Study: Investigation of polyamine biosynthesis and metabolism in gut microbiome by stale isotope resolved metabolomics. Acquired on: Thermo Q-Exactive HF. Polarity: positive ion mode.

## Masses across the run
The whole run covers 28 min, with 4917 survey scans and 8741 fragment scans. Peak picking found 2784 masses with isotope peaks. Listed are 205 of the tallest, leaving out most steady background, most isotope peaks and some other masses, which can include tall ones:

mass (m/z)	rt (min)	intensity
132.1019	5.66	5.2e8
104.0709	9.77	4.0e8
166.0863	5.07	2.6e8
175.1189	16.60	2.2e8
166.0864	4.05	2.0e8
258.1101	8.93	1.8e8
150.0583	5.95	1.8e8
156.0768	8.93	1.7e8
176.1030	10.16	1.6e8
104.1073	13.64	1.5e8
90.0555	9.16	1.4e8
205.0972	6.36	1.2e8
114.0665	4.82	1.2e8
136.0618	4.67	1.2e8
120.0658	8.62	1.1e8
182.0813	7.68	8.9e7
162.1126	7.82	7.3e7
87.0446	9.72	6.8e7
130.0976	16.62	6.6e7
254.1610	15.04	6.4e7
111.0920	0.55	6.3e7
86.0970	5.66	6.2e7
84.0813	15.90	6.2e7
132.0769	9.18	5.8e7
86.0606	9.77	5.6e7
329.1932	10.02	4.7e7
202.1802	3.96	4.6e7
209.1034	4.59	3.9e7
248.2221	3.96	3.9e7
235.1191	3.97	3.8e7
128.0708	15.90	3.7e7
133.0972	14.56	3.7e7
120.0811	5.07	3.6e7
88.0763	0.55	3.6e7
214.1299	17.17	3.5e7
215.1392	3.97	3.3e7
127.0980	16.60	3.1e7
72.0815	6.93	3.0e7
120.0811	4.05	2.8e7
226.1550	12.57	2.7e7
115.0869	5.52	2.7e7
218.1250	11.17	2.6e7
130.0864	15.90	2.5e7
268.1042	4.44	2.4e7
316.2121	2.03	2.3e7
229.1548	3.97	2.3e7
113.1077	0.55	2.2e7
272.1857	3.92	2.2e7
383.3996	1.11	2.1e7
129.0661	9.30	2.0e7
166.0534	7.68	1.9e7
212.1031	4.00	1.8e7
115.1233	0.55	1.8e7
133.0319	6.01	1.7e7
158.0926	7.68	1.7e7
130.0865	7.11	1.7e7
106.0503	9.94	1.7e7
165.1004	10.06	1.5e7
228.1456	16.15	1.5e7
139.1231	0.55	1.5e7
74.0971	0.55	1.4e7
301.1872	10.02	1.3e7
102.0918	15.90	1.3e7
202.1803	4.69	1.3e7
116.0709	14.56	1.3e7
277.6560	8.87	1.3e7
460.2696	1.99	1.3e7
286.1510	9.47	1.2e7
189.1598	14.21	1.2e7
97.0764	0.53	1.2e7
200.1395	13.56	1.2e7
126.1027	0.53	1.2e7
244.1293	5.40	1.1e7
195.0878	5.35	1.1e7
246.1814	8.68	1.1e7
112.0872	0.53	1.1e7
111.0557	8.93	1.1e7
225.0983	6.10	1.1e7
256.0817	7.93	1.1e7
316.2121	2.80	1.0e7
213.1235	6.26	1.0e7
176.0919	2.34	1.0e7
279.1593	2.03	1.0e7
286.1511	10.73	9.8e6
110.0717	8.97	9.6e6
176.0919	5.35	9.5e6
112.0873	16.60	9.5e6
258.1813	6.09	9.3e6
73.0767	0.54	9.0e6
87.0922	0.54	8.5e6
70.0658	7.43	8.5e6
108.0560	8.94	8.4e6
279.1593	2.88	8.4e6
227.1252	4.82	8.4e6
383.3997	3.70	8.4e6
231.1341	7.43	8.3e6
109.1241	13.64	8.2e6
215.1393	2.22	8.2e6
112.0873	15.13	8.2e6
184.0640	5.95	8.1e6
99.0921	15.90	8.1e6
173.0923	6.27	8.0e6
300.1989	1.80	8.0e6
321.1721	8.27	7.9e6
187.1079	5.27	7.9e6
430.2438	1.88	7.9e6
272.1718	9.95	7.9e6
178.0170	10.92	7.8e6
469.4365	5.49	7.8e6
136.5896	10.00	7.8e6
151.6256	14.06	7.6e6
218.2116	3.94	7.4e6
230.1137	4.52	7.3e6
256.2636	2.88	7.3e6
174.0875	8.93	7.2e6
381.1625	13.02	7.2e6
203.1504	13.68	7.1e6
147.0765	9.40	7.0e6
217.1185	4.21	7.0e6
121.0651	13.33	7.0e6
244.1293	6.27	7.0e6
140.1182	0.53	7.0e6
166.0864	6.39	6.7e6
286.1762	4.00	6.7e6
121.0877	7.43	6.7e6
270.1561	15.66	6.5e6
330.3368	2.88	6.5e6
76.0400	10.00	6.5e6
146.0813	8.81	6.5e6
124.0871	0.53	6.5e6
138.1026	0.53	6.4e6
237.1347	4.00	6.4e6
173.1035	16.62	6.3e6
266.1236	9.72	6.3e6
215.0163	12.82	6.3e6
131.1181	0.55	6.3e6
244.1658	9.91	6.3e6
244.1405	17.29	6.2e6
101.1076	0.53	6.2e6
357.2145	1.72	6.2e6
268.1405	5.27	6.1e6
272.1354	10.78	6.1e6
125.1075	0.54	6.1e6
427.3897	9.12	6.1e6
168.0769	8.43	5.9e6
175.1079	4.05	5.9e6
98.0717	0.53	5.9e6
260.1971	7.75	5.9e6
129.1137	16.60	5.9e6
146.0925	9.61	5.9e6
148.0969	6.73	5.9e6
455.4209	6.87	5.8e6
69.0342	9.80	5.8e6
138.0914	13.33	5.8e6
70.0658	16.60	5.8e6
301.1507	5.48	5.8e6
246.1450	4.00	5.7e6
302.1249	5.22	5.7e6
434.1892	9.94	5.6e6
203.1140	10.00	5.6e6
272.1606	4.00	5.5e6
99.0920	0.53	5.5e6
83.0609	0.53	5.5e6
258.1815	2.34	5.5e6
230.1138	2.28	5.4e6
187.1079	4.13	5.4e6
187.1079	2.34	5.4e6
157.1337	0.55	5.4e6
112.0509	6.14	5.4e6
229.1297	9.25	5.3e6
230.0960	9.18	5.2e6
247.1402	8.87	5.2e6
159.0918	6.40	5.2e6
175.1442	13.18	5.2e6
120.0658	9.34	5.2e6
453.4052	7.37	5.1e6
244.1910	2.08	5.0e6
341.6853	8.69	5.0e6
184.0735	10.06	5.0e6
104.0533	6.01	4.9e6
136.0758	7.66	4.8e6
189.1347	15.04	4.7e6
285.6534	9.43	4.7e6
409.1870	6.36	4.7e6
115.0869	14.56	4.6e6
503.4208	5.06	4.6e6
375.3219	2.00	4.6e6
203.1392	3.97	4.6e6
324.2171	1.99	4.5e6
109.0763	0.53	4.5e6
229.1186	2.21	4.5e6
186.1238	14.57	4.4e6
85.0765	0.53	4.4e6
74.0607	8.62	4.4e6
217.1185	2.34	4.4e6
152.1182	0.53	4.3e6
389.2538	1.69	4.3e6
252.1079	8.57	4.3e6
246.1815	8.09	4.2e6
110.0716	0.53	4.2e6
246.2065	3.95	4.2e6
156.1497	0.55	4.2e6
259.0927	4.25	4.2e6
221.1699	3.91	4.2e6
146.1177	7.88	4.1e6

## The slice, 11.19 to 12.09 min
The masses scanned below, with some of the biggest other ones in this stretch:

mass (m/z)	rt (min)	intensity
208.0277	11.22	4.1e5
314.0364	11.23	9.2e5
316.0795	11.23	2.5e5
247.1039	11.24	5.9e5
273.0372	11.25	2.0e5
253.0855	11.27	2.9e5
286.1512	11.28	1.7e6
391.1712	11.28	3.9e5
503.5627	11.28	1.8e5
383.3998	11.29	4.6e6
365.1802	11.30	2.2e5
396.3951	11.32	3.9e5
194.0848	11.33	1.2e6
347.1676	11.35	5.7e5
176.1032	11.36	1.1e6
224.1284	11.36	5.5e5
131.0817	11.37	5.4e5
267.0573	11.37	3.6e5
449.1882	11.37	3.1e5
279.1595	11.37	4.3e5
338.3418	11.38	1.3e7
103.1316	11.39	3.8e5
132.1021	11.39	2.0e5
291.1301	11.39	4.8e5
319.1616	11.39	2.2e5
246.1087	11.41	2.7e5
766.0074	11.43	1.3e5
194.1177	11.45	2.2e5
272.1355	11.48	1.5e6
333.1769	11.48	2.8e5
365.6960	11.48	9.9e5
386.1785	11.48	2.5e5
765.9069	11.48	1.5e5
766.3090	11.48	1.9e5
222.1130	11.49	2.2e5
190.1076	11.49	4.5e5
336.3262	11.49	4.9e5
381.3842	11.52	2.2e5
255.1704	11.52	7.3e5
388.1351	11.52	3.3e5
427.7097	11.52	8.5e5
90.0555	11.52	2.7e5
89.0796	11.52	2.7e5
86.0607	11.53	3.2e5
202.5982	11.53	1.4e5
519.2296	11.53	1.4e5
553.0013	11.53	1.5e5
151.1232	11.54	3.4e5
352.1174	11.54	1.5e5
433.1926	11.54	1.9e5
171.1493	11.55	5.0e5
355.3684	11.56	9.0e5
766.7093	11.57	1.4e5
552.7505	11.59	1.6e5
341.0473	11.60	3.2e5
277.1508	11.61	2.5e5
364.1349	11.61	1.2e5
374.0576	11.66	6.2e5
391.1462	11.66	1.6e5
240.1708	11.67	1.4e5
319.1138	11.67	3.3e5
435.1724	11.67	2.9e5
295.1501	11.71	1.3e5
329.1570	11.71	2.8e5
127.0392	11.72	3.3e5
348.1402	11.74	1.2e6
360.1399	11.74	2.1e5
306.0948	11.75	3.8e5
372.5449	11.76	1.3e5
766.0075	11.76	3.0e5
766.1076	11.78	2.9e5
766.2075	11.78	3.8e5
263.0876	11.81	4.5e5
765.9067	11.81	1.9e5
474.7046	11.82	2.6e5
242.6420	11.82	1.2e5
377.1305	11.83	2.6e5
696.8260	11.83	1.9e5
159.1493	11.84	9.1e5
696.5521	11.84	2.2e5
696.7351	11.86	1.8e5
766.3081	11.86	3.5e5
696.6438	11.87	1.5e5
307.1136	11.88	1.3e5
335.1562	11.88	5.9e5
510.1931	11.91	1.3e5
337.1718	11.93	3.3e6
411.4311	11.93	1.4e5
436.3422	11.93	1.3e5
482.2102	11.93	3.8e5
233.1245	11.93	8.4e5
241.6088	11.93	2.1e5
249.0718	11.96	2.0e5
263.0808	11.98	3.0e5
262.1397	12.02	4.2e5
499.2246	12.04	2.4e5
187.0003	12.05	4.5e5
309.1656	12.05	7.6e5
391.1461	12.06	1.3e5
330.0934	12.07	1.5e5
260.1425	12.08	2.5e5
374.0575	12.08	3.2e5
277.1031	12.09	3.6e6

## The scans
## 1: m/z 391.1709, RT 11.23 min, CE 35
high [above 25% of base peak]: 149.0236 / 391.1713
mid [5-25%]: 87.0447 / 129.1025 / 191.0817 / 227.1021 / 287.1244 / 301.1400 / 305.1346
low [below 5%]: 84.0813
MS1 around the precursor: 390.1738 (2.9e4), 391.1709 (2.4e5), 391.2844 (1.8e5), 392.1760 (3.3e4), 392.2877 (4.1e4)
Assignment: Candidate ion formulas, none certain: C16H27N2O9+, score 0.60. Under C16H27N2O9+: assigned product ions: 305.1346 C12H21N2O7+, 301.1400 C13H21N2O6+, 287.1244 C12H19N2O6+, 191.0817 C10H11N2O2+, 149.0236 C8H5O3+, 129.1025 C6H13N2O+, 87.0447 C4H7O2+, 84.0813 C5H10N+. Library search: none.

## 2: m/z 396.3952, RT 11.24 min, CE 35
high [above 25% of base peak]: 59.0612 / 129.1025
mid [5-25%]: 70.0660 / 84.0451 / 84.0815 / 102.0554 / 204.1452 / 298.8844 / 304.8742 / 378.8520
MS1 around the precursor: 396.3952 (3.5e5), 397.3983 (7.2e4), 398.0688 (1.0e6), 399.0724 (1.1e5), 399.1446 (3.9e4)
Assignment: Composition C24H50N3O+; not identified further. Another ion of the same compound would help confirm this.
Fragment ions: 129.1025: C6H13N2O+; 84.0815: C5H10N+; 84.0451: C4H6NO+; 70.0660: C4H8N+; 59.0612: C2H7N2+

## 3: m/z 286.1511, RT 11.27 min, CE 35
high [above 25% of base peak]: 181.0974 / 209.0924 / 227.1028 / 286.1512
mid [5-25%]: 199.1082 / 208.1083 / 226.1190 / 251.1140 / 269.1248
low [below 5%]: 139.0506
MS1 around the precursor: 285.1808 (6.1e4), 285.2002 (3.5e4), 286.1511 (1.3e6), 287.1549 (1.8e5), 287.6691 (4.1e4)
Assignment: C11H20N5O4+; most likely C11H19N5O4 as [M+H]+. No structure assigned. Likely class: Carboxylic acids and derivatives.
Fragment ions: 286.1512: precursor; 269.1248: C11H17N4O4+ (NH3 lost); 251.1140: C11H15N4O3+ (H2O + NH3 lost); 227.1028: C10H15N2O4+ (CH5N3 lost); 226.1190: C10H16N3O3+ (CH4N2O lost); 209.0924: C10H13N2O3+ (CH7N3O lost); 208.1083: C10H14N3O2+ (CH6N2O2 lost); 199.1082: C9H15N2O3+ (C2H5N3O lost); 181.0974: C9H13N2O2+ (C2H7N3O2 lost); 139.0506: C6H7N2O2+ (C5H13N3O2 lost)
Ranked candidates for C11H19N5O4 [M+H]+: 48% cyclo(L-arginyl-glutamyl), N=C(N)NCCCC1NC(=O)C(CCC(=O)O)NC1=O; 52% not listed

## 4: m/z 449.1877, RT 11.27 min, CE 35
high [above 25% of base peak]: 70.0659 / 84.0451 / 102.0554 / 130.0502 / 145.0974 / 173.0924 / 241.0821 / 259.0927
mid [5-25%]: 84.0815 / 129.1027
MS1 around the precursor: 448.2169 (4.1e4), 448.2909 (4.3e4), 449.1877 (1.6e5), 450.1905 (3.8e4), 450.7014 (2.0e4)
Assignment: C17H29N4O10+; most likely C17H28N4O10 as [M+H]+. No structure assigned.
Fragment ions: 259.0927: C10H15N2O6+ (C7H14N2O4 lost); 241.0821: C10H13N2O5+; 173.0924: C7H13N2O3+; 145.0974: C6H13N2O2+; 130.0502: C5H8NO3+; 129.1027: C6H13N2O+; 102.0554: C4H8NO2+; 84.0815: C5H10N+; 84.0451: C4H6NO+; 70.0659: C4H8N+
Ranked candidates for C17H28N4O10 [M+H]+: 11% CC(NC(=O)C(N)C(C)O)C(=O)NC(CCC(=O)O)C(=O)NC(CCC(=O)O)C(=O)O (in silico); 89% not listed

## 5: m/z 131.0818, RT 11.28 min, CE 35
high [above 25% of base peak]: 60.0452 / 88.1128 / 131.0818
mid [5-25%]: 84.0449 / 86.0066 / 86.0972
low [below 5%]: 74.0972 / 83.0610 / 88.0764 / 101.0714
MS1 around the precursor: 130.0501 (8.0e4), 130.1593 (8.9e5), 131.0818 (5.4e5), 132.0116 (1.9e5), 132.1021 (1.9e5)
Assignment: Ion formula probably C5H11N2O2+. Possibly formed in the source.

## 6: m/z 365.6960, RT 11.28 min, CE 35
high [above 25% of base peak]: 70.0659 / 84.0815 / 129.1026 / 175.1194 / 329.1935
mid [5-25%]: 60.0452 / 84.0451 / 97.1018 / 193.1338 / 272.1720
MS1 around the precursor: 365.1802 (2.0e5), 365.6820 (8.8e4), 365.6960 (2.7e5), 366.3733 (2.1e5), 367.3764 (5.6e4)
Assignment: By mass alone: 129.1026 C6H13N2O+, 97.1018 C7H13+, 84.0815 C5H10N+, 84.0451 C4H6NO+, 70.0659 C4H8N+. Often a marker: 84.0815 (lysine or pipecolate immonium), 84.0451 (glutamate or glutamine fragment), 70.0659 (proline immonium); isomers are possible. No formula scored well. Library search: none. The spectrum may be mixed.

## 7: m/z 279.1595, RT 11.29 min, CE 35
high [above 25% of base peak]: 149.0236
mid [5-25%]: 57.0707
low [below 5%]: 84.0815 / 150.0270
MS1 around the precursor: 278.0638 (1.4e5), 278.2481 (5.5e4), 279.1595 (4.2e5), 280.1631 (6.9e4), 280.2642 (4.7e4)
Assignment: Tentatively Dibutyl phthalate, CCCCOC(=O)c1ccccc1C(=O)OCCCC or a related isomer (C16H22O4, [M+H]+). Likely class: Benzene and substituted derivatives. A better scan would help confirm this.
Fragment ions: 149.0236: C8H5O3+ (C8H18O lost); 57.0707: C4H9+

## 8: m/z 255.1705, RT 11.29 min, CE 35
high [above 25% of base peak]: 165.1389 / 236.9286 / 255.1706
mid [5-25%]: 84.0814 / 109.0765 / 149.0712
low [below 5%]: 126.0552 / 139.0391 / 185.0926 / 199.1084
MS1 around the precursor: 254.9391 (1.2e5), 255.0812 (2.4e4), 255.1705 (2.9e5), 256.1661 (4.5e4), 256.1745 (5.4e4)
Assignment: Ion formula probably C13H23N2O3+.

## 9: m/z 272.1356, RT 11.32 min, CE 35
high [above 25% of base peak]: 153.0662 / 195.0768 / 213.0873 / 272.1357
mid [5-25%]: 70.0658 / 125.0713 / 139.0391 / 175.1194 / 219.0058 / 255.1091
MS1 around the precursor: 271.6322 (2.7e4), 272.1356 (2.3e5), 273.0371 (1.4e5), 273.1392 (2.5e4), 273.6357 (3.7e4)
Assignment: C10H18N5O4+; most likely C10H17N5O4 as [M+H]+. No structure assigned. Likely class: Carboxylic acids and derivatives.
Fragment ions: 272.1357: precursor; 255.1091: C10H15N4O4+ (NH3 lost); 213.0873: C9H13N2O4+ (CH5N3 lost); 195.0768: C9H11N2O3+ (CH7N3O lost); 175.1194: C6H15N4O2+ (C4H3NO2 lost); 153.0662: C7H9N2O2+ (C3H9N3O2 lost); 139.0391: C7H7O3+ (C3H11N5O lost); 125.0713: C6H9N2O+ (C4H9N3O3 lost); 70.0658: C4H8N+
Ranked candidates for C10H17N5O4 [M+H]+: 30% cyclo(L-arginyl-aspartyl), N=C(N)NCCCC1NC(=O)C(CC(=O)O)NC1=O; 70% not listed

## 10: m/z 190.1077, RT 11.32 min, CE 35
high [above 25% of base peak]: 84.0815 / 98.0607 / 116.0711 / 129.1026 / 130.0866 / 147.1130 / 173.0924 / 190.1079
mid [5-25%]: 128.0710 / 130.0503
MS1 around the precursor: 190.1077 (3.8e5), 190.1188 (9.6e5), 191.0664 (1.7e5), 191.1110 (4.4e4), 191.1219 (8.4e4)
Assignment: Ion formula probably C8H16NO4+. The spectrum may be mixed.
Fragment ions: 190.1079: precursor; 130.0866: C6H12NO2+ (C2H4O2 lost); 130.0503: C5H8NO3+ (C3H8O lost); 128.0710: C6H10NO2+ (C2H6O2 lost); 116.0711: C5H10NO2+ (C3H6O2 lost); 98.0607: C5H8NO+ (C3H8O3 lost); 84.0815: C5H10N+ (C3H6O4 lost)

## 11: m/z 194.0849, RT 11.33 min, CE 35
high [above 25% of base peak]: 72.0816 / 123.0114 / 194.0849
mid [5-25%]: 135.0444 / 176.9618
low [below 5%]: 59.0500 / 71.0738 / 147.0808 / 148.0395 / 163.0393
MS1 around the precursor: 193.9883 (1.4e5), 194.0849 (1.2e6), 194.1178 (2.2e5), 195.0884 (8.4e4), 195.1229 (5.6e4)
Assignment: Ion formula probably C7H16NO3S+.
Fragment ions: 194.0849: precursor; 123.0114: C3H7O3S+ (C4H9N lost); 72.0816: C4H10N+ (C3H6O3S lost); 59.0500: C3H7O+ (C4H9NO2S lost)

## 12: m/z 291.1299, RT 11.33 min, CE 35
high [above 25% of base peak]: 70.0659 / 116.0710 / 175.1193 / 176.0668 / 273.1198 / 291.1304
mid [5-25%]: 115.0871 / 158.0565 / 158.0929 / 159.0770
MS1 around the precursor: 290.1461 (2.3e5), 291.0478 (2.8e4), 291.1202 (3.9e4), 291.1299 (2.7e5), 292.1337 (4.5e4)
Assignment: Argininosuccinic acid, N=C(NCCCC(N)C(=O)O)NC(CC(=O)O)C(=O)O; C10H18N4O6, [M+H]+. No standard was run. Likely class: Carboxylic acids and derivatives.
Fragment ions: 291.1304: precursor; 273.1198: C10H17N4O5+ (H2O lost); 176.0668: C5H10N3O4+ (C5H9NO2 lost); 175.1193: C6H15N4O2+ (C4H4O4 lost); 159.0770: C6H11N2O3+ (C4H8N2O3 lost); 158.0929: C6H12N3O2+ (C4H7NO4 lost); 158.0565: C5H8N3O3+ (C5H11NO3 lost); 116.0710: C5H10NO2+ (C5H9N3O4 lost); 115.0871: C5H11N2O+ (C5H8N2O5 lost); 70.0659: C4H8N+
Ranked candidates for C10H18N4O6 [M+H]+: 96% Argininosuccinic acid, N=C(NCCCC(N)C(=O)O)NC(CC(=O)O)C(=O)O; 4% not listed

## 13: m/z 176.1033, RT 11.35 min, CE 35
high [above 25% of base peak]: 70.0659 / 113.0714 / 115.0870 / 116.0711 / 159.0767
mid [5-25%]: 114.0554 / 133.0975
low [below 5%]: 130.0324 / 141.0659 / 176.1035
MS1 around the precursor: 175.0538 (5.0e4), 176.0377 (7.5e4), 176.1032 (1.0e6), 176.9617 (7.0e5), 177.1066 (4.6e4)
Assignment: C6H13N3O3, seen as [M+H]+. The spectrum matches Citrulline, O=C(N)NCCCC(N)C(=O)O (MSI level 2). Class: Organic acids and derivatives > Carboxylic acids and derivatives.
Fragment ions: 176.1035: precursor; 159.0767: C6H11N2O3+ (NH3 lost); 141.0659: C6H9N2O2+ (H2O + NH3 lost); 133.0975: C5H13N2O2+ (HNCO lost); 116.0711: C5H10NO2+ (CH4N2O lost); 115.0870: C5H11N2O+ (CH3NO2 lost); 114.0554: C5H8NO2+ (CH6N2O lost); 113.0714: C5H9N2O+ (CH5NO2 lost); 70.0659: C4H8N+ (C2H6N2O3 lost)

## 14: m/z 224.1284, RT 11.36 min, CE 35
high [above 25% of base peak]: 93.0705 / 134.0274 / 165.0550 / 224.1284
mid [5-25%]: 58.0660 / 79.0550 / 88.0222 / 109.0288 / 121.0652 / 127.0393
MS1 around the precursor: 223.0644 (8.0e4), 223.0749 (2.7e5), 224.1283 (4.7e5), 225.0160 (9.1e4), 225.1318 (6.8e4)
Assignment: Ion formula probably C12H18NO3+.
Fragment ions: 224.1284: precursor; 165.0550: C9H9O3+ (C3H9N lost); 127.0393: C6H7O3+ (C6H11N lost); 121.0652: C8H9O+ (C4H9NO2 lost); 109.0288: C6H5O2+ (C6H13NO lost); 93.0705: C7H9+ (C5H9NO3 lost); 79.0550: C6H7+ (C6H11NO3 lost); 58.0660: C3H8N+ (C9H10O3 lost)

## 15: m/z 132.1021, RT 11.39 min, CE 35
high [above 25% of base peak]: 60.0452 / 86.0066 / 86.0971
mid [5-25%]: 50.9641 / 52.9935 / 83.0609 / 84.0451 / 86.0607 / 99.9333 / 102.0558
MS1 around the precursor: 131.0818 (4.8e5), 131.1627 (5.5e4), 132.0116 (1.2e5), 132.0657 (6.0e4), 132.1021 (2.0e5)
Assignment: C6H14NO2+; most likely C6H13NO2 as [M+H]+. No structure assigned. The spectrum may be mixed.

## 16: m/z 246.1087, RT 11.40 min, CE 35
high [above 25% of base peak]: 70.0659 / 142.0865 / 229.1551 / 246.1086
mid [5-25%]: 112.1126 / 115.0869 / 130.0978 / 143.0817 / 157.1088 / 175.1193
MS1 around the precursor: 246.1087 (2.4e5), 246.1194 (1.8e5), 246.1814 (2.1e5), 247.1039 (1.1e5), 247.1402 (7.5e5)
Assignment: By mass alone: 143.0817 C6H11N2O2+, 142.0865 C7H12NO2+, 130.0978 C5H12N3O+, 115.0869 C5H11N2O+, 112.1126 C7H14N+, 70.0659 C4H8N+. Often a marker: 70.0659 (proline immonium); isomers are possible. No formula scored well. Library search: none. The spectrum may be mixed.

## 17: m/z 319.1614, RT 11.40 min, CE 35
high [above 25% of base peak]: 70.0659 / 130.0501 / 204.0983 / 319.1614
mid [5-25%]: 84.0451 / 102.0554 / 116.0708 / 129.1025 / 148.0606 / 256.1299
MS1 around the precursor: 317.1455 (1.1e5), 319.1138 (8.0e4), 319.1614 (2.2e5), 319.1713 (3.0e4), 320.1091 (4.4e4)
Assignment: C12H23N4O6+; most likely C12H22N4O6 as [M+H]+. No structure assigned.
Fragment ions: 319.1614: precursor; 256.1299: C11H18N3O4+ (CH5NO2 lost); 204.0983: C7H14N3O4+ (C5H9NO2 lost); 148.0606: C5H10NO4+ (C7H13N3O2 lost); 130.0501: C5H8NO3+ (C7H15N3O3 lost); 129.1025: C6H13N2O+ (C6H10N2O5 lost); 116.0708: C5H10NO2+; 102.0554: C4H8NO2+; 84.0451: C4H6NO+; 70.0659: C4H8N+

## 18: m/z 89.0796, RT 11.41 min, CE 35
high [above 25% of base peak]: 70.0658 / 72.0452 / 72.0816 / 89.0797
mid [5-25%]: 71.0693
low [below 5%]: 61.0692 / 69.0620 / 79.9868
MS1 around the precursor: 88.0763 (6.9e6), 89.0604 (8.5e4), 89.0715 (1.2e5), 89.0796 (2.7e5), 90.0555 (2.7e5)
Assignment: No formula scored well. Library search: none.

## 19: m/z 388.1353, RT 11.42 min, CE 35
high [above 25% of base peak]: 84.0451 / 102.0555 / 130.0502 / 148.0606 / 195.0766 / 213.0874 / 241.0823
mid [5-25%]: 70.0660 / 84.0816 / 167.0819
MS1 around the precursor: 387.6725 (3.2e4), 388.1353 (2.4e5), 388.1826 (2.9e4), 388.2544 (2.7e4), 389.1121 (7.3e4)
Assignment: C15H22N3O9+; most likely C15H21N3O9 as [M+H]+. No structure assigned.
Fragment ions: 241.0823: C10H13N2O5+ (C5H9NO4 lost); 213.0874: C9H13N2O4+ (C6H9NO5 lost); 195.0766: C9H11N2O3+ (C6H11NO6 lost); 167.0819: C8H11N2O2+; 148.0606: C5H10NO4+; 130.0502: C5H8NO3+; 102.0555: C4H8NO2+; 84.0816: C5H10N+; 84.0451: C4H6NO+; 70.0660: C4H8N+
Ranked candidates: 15% O=C(O)CCC(NC(=O)C(CCC(=O)O)NC(=O)C1CCC(=O)N1)C(=O)O as [M+H]+ (in silico); 11% H-Glu-Glu-Glu-OH, NC(CCC(=O)O)C(=O)NC(CCC(=O)O)C(=O)NC(CCC(=O)O)C(=O)O as [M+H-H2O]+; 74% not listed

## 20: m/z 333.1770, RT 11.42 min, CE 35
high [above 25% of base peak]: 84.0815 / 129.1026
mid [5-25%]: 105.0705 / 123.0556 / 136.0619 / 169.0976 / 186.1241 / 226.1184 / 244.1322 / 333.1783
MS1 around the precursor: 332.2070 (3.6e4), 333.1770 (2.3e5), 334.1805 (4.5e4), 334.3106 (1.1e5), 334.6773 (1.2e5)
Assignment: C13H25N4O6+; most likely C13H24N4O6 as [M+H]+. No structure assigned.
Fragment ions: 333.1783: precursor; 186.1241: C8H16N3O2+ (C5H9NO4 lost); 169.0976: C8H13N2O2+ (C5H12N2O4 lost); 136.0619: C4H10NO4+ (C9H15N3O2 lost); 129.1026: C6H13N2O+; 123.0556: C6H7N2O+; 105.0705: C8H9+; 84.0815: C5H10N+

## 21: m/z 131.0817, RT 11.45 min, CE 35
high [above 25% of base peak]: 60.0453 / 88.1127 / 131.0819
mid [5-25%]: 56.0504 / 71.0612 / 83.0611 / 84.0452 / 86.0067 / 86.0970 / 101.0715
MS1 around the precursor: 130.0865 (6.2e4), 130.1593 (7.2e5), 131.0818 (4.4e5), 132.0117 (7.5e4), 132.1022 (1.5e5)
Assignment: Ion formula probably C5H11N2O2+.
Fragment ions: 131.0819: precursor; 101.0715: C4H9N2O+ (CH2O lost); 84.0452: C4H6NO+ (CH5NO lost); 83.0611: C4H7N2+ (CH4O2 lost); 71.0612: C3H7N2+ (C2H4O2 lost); 60.0453: C2H6NO+ (C3H5NO lost); 56.0504: C3H6N+ (C2H5NO2 lost)

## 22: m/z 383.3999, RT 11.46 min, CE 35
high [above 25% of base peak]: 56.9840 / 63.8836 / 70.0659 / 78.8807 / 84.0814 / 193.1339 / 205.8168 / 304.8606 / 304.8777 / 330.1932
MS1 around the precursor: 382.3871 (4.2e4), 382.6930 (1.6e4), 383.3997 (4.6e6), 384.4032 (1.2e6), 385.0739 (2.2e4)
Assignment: By mass alone: 84.0814 C5H10N+, 70.0659 C4H8N+. Often a marker: 84.0814 (lysine or pipecolate immonium), 70.0659 (proline immonium); isomers are possible. No formula scored well. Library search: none.

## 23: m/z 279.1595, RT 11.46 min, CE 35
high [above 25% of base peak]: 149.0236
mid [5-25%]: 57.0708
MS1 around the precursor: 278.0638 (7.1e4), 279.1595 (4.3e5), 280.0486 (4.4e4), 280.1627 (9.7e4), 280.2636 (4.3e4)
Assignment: C16H23O4+; most likely C16H22O4 as [M+H]+. No structure assigned. Likely class: Benzene and substituted derivatives.
Fragment ions: 149.0236: C8H5O3+ (C8H18O lost); 57.0708: C4H9+

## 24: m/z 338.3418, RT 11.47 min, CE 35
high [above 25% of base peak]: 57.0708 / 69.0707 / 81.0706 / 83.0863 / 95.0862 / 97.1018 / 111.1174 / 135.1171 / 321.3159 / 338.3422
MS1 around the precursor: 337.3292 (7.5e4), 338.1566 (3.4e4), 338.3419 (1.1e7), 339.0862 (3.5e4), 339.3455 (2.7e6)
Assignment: C22H44NO+; most likely C22H43NO as [M+H]+. No structure assigned. Likely class: Fatty Acyls.
Fragment ions: 338.3422: precursor; 321.3159: C22H41O+ (NH3 lost); 135.1171: C10H15+; 111.1174: C8H15+; 97.1018: C7H13+; 95.0862: C7H11+; 83.0863: C6H11+; 81.0706: C6H9+; 69.0707: C5H9+; 57.0708: C4H9+

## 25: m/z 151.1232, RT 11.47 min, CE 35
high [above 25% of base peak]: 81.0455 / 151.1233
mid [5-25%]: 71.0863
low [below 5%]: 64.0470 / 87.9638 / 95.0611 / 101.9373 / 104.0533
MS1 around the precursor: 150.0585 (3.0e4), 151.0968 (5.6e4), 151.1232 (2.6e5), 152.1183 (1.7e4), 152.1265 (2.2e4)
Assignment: Composition C9H15N2+; not identified further.
Fragment ions: 151.1233: precursor; 95.0611: C5H7N2+ (C4H8 lost); 81.0455: C4H5N2+ (C5H10 lost); 71.0863: C5H11+ (C4H4N2 lost)

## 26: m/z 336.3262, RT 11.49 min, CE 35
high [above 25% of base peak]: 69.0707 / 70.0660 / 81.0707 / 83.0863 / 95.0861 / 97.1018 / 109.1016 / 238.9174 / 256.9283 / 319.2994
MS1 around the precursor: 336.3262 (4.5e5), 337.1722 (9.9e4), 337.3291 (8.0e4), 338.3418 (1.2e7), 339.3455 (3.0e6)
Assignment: Ion formula probably C22H42NO+.
Fragment ions: 109.1016: C8H13+; 97.1018: C7H13+; 95.0861: C7H11+; 83.0863: C6H11+; 81.0707: C6H9+; 70.0660: C4H8N+; 69.0707: C5H9+

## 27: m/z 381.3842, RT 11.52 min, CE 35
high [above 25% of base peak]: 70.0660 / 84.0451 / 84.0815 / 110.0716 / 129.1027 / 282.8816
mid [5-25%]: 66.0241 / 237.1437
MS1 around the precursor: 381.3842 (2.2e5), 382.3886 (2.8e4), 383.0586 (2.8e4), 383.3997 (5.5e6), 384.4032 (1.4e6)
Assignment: Ion formula probably C24H49N2O+.
Fragment ions: 129.1027: C6H13N2O+; 84.0815: C5H10N+; 84.0451: C4H6NO+; 70.0660: C4H8N+

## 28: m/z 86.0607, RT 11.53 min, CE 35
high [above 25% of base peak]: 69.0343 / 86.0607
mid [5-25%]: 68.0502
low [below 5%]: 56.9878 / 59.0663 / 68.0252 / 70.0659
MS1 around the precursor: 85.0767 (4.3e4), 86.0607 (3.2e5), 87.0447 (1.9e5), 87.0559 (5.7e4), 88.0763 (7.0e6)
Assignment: Ion formula probably C4H8NO+.
Fragment ions: 86.0607: precursor; 69.0343: C4H5O+ (NH3 lost); 68.0502: C4H6N+ (H2O lost)

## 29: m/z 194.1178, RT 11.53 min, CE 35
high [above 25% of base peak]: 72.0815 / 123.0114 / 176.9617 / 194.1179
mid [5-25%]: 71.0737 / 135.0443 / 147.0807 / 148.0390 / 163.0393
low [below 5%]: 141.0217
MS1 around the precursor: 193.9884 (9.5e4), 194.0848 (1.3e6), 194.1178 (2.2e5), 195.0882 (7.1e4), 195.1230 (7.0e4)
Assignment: By mass alone: 72.0815 C4H10N+. No formula scored well. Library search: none. The spectrum may be mixed.

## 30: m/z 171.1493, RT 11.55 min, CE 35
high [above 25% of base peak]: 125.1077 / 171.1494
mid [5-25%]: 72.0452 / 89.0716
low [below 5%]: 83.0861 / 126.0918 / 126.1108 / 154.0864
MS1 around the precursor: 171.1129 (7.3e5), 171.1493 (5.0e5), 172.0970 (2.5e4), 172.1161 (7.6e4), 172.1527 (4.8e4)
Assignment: C9H19N2O+; most likely C9H18N2O as [M+H]+. No structure assigned. The spectrum may be mixed.
Fragment ions: 171.1494: precursor; 125.1077: C7H13N2+ (C2H6O lost); 89.0716: C3H9N2O+ (C6H10 lost); 72.0452: C3H6NO+ (C6H13N lost)

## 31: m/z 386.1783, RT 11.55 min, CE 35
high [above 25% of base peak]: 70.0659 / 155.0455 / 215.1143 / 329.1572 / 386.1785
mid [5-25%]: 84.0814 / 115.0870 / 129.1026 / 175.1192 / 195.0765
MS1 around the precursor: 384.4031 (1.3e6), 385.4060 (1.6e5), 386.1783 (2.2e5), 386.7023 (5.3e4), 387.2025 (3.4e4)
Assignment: By mass alone: 155.0455 C6H7N2O3+, 129.1026 C6H13N2O+, 115.0870 C5H11N2O+, 84.0814 C5H10N+, 70.0659 C4H8N+. Often a marker: 84.0814 (lysine or pipecolate immonium), 70.0659 (proline immonium); isomers are possible. No formula scored well. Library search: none.

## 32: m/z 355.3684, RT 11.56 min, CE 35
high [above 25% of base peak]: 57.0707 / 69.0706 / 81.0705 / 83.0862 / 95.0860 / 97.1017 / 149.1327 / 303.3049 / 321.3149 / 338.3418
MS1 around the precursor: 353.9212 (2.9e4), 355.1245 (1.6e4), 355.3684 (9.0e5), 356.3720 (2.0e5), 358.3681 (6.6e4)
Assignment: Composition C22H47N2O+; not identified further.
Fragment ions: 149.1327: C11H17+; 97.1017: C7H13+; 95.0860: C7H11+; 83.0862: C6H11+; 81.0705: C6H9+; 69.0706: C5H9+; 57.0707: C4H9+

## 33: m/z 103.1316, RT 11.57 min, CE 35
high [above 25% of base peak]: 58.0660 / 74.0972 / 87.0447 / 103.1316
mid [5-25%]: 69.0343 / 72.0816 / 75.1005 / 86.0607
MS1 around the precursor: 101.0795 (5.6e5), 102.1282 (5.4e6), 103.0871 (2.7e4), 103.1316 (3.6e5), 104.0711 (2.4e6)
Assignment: No formula scored well. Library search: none.

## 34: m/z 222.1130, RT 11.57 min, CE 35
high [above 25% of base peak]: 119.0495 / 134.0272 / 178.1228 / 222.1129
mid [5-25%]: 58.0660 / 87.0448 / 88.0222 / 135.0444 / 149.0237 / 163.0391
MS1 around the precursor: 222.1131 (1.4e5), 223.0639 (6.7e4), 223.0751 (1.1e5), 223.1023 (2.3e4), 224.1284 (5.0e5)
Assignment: Ion formula probably C12H16NO3+. Another ion of the same compound would help confirm this.
Fragment ions: 222.1129: precursor; 178.1228: C11H16NO+ (CO2 lost); 163.0391: C9H7O3+ (C3H9N lost); 149.0237: C8H5O3+ (C4H11N lost); 135.0444: C8H7O2+ (C4H9NO lost); 119.0495: C8H7O+ (C4H9NO2 lost); 87.0448: C4H7O2+ (C8H9NO lost); 58.0660: C3H8N+ (C9H8O3 lost)

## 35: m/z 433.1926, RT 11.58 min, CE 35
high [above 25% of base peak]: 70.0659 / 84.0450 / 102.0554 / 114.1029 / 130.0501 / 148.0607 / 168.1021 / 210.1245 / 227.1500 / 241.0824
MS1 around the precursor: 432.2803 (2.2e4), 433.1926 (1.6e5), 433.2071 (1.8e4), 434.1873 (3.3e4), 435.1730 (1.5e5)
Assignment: By mass alone: 130.0501 C5H8NO3+, 114.1029 C5H12N3+, 102.0554 C4H8NO2+, 84.0450 C4H6NO+, 70.0659 C4H8N+. Often a marker: 84.0450 (glutamate or glutamine fragment), 70.0659 (proline immonium); isomers are possible. Candidate ion formulas, none certain: C17H29N4O9+, score 0.13. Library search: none.

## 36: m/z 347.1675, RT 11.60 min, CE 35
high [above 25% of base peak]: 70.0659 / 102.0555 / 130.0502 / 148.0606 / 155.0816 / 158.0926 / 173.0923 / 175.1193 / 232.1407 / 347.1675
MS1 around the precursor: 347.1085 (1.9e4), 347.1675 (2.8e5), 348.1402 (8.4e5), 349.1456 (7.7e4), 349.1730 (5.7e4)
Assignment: C12H23N6O6+; most likely C12H22N6O6 as [M+H]+. No structure assigned.
Fragment ions: 347.1675: precursor; 232.1407: C8H18N5O3+ (C4H5NO3 lost); 175.1193: C6H15N4O2+ (C6H8N2O4 lost); 173.0923: C7H13N2O3+ (C5H10N4O3 lost); 158.0926: C6H12N3O2+ (C6H11N3O4 lost); 155.0816: C7H11N2O2+ (C5H12N4O4 lost); 148.0606: C5H10NO4+ (C7H13N5O2 lost); 130.0502: C5H8NO3+; 102.0555: C4H8NO2+; 70.0659: C4H8N+
Ranked candidates for C12H22N6O6 [M+H]+: 14% Asp-Gly-Arg, NC(N)=NCCCC(NC(=O)CNC(=O)C(N)CC(=O)O)C(=O)O; 86% not listed

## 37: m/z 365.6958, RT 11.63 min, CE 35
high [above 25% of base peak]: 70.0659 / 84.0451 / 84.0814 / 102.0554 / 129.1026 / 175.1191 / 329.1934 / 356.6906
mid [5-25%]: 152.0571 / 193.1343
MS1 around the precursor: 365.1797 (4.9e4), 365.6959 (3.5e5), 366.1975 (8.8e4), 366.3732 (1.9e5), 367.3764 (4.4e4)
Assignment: By mass alone: 129.1026 C6H13N2O+, 102.0554 C4H8NO2+, 84.0814 C5H10N+, 84.0451 C4H6NO+, 70.0659 C4H8N+. Often a marker: 84.0814 (lysine or pipecolate immonium), 84.0451 (glutamate or glutamine fragment), 70.0659 (proline immonium); isomers are possible. No formula scored well. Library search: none.

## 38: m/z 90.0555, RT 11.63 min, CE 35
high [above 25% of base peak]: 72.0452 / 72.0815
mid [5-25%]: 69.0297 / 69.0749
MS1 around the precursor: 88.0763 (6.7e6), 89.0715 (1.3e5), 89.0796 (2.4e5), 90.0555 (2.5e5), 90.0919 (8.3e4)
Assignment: Ion formula probably C3H8NO2+.

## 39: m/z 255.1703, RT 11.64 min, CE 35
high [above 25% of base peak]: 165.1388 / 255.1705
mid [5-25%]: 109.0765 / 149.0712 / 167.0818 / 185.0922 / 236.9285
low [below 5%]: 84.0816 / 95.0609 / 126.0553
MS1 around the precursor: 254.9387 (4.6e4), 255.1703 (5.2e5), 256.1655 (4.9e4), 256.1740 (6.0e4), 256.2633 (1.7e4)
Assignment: Ion formula probably C13H23N2O3+.
Fragment ions: 255.1705: precursor; 185.0922: C8H13N2O3+ (C5H10 lost); 167.0818: C8H11N2O2+ (C5H12O lost); 165.1388: C10H17N2+ (C3H6O3 lost); 126.0553: C6H8NO2+ (C7H15NO lost); 109.0765: C6H9N2+ (C7H14O3 lost); 95.0609: C5H7N2+ (C8H16O3 lost); 84.0816: C5H10N+ (C8H13NO3 lost)

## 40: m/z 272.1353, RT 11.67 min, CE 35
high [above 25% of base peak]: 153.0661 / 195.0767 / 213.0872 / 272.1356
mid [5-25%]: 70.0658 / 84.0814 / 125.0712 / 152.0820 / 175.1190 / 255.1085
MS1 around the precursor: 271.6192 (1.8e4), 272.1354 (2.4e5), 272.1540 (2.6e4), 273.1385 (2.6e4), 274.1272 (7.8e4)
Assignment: C10H18N5O4+; most likely C10H17N5O4 as [M+H]+. No structure assigned. Likely class: Carboxylic acids and derivatives.
Fragment ions: 272.1356: precursor; 213.0872: C9H13N2O4+ (CH5N3 lost); 195.0767: C9H11N2O3+ (CH7N3O lost); 175.1190: C6H15N4O2+ (C4H3NO2 lost); 153.0661: C7H9N2O2+ (C3H9N3O2 lost); 152.0820: C7H10N3O+ (C3H8N2O3 lost); 125.0712: C6H9N2O+ (C4H9N3O3 lost); 84.0814: C5H10N+ (C5H8N4O4 lost); 70.0658: C4H8N+
Ranked candidates for C10H17N5O4 [M+H]+: 30% cyclo(L-arginyl-aspartyl), N=C(N)NCCCC1NC(=O)C(CC(=O)O)NC1=O; 70% not listed

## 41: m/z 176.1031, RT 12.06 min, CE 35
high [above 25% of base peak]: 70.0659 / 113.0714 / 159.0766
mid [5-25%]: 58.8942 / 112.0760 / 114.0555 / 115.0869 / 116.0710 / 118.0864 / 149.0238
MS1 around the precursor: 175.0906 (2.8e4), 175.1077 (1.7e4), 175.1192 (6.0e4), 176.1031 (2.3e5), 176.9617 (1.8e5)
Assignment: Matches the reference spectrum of Citrulline. Formula C6H13N3O3, ion [M+H]+, structure NC(=O)NCCCC(N)C(=O)O. (Carboxylic acids and derivatives).
Fragment ions: 159.0766: C6H11N2O3+ (NH3 lost); 118.0864: C5H12NO2+ (CH2N2O lost); 116.0710: C5H10NO2+ (CH4N2O lost); 115.0869: C5H11N2O+ (CH3NO2 lost); 114.0555: C5H8NO2+ (CH6N2O lost); 113.0714: C5H9N2O+ (CH5NO2 lost); 70.0659: C4H8N+ (C2H6N2O3 lost)

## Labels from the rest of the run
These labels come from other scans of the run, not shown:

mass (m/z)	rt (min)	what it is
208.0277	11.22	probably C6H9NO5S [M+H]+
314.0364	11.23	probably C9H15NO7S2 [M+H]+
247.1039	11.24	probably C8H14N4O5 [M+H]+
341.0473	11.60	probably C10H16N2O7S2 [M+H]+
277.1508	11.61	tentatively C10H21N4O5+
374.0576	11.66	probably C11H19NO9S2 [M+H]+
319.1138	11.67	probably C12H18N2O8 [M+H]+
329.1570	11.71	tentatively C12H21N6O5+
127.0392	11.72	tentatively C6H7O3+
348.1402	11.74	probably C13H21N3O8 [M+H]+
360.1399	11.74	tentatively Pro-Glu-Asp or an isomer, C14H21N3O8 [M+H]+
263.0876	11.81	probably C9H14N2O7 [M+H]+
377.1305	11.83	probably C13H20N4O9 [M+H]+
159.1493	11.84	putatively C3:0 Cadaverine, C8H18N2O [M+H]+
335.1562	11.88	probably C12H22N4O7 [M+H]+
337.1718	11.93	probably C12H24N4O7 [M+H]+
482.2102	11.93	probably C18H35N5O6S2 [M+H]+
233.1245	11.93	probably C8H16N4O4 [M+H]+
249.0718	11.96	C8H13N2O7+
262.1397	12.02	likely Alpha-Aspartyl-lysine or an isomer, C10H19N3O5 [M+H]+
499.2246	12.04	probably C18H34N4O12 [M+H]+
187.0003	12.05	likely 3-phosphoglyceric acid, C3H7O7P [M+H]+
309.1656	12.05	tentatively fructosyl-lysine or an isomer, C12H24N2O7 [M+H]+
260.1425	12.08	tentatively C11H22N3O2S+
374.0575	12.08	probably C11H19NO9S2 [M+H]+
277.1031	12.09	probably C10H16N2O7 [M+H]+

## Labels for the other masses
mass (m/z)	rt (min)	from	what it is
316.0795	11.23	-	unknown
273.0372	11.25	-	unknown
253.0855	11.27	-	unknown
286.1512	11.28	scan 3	probably C11H19N5O4 [M+H]+
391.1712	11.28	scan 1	unknown
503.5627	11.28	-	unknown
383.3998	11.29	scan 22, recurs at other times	unknown (perhaps background, or a peak's tail)
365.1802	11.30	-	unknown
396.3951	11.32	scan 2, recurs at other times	probably C24H50N3O+ (perhaps background, or a peak's tail)
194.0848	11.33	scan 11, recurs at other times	tentatively C7H16NO3S+ (perhaps background, or a peak's tail)
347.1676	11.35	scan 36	probably C12H22N6O6 [M+H]+
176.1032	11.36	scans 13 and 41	putatively Citrulline, C6H13N3O3 [M+H]+
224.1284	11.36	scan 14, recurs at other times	tentatively C12H18NO3+ (perhaps background, or a peak's tail)
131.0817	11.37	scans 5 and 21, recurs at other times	tentatively C5H11N2O2+ (perhaps background, or a peak's tail)
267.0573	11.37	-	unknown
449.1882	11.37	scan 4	probably C17H28N4O10 [M+H]+
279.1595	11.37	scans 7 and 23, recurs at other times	tentatively Dibutyl phthalate or an isomer, C16H22O4 [M+H]+, usually a lab contaminant (perhaps background, or a peak's tail)
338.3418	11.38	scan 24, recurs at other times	probably C22H43NO [M+H]+ (perhaps background, or a peak's tail)
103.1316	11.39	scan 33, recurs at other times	unknown (perhaps background, or a peak's tail)
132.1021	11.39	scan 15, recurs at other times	probably C6H13NO2 [M+H]+ (the spectrum may be mixed) (perhaps background, or a peak's tail)
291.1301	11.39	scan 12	Argininosuccinic acid, C10H18N4O6 [M+H]+
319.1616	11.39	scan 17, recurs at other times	probably C12H22N4O6 [M+H]+ (perhaps background, or a peak's tail)
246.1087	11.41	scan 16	unknown
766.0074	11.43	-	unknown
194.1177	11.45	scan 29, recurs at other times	unknown (perhaps background, or a peak's tail)
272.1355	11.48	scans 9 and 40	probably C10H17N5O4 [M+H]+
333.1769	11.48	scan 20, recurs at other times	probably C13H24N4O6 [M+H]+ (perhaps background, or a peak's tail)
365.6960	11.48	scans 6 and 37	unknown
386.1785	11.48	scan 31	unknown
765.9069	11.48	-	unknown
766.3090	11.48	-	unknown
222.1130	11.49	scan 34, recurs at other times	tentatively C12H16NO3+ (perhaps background, or a peak's tail)
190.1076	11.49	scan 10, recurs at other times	tentatively C8H16NO4+ (the spectrum may be mixed) (perhaps background, or a peak's tail)
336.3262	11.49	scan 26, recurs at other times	tentatively C22H42NO+ (perhaps background, or a peak's tail)
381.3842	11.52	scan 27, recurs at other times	tentatively C24H49N2O+ (perhaps background, or a peak's tail)
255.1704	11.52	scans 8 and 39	tentatively C13H23N2O3+
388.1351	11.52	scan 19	probably C15H21N3O9 [M+H]+
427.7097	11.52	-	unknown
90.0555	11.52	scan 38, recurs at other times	tentatively C3H8NO2+ (perhaps background, or a peak's tail)
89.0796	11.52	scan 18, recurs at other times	unknown (perhaps background, or a peak's tail)
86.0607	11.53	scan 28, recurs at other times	tentatively C4H8NO+ (perhaps background, or a peak's tail)
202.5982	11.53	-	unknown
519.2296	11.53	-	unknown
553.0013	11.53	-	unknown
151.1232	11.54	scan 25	C9H15N2+
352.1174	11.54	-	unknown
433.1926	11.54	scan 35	unknown
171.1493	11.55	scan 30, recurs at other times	probably C9H18N2O [M+H]+ (the spectrum may be mixed) (perhaps background, or a peak's tail)
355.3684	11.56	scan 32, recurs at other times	C22H47N2O+ (perhaps background, or a peak's tail)
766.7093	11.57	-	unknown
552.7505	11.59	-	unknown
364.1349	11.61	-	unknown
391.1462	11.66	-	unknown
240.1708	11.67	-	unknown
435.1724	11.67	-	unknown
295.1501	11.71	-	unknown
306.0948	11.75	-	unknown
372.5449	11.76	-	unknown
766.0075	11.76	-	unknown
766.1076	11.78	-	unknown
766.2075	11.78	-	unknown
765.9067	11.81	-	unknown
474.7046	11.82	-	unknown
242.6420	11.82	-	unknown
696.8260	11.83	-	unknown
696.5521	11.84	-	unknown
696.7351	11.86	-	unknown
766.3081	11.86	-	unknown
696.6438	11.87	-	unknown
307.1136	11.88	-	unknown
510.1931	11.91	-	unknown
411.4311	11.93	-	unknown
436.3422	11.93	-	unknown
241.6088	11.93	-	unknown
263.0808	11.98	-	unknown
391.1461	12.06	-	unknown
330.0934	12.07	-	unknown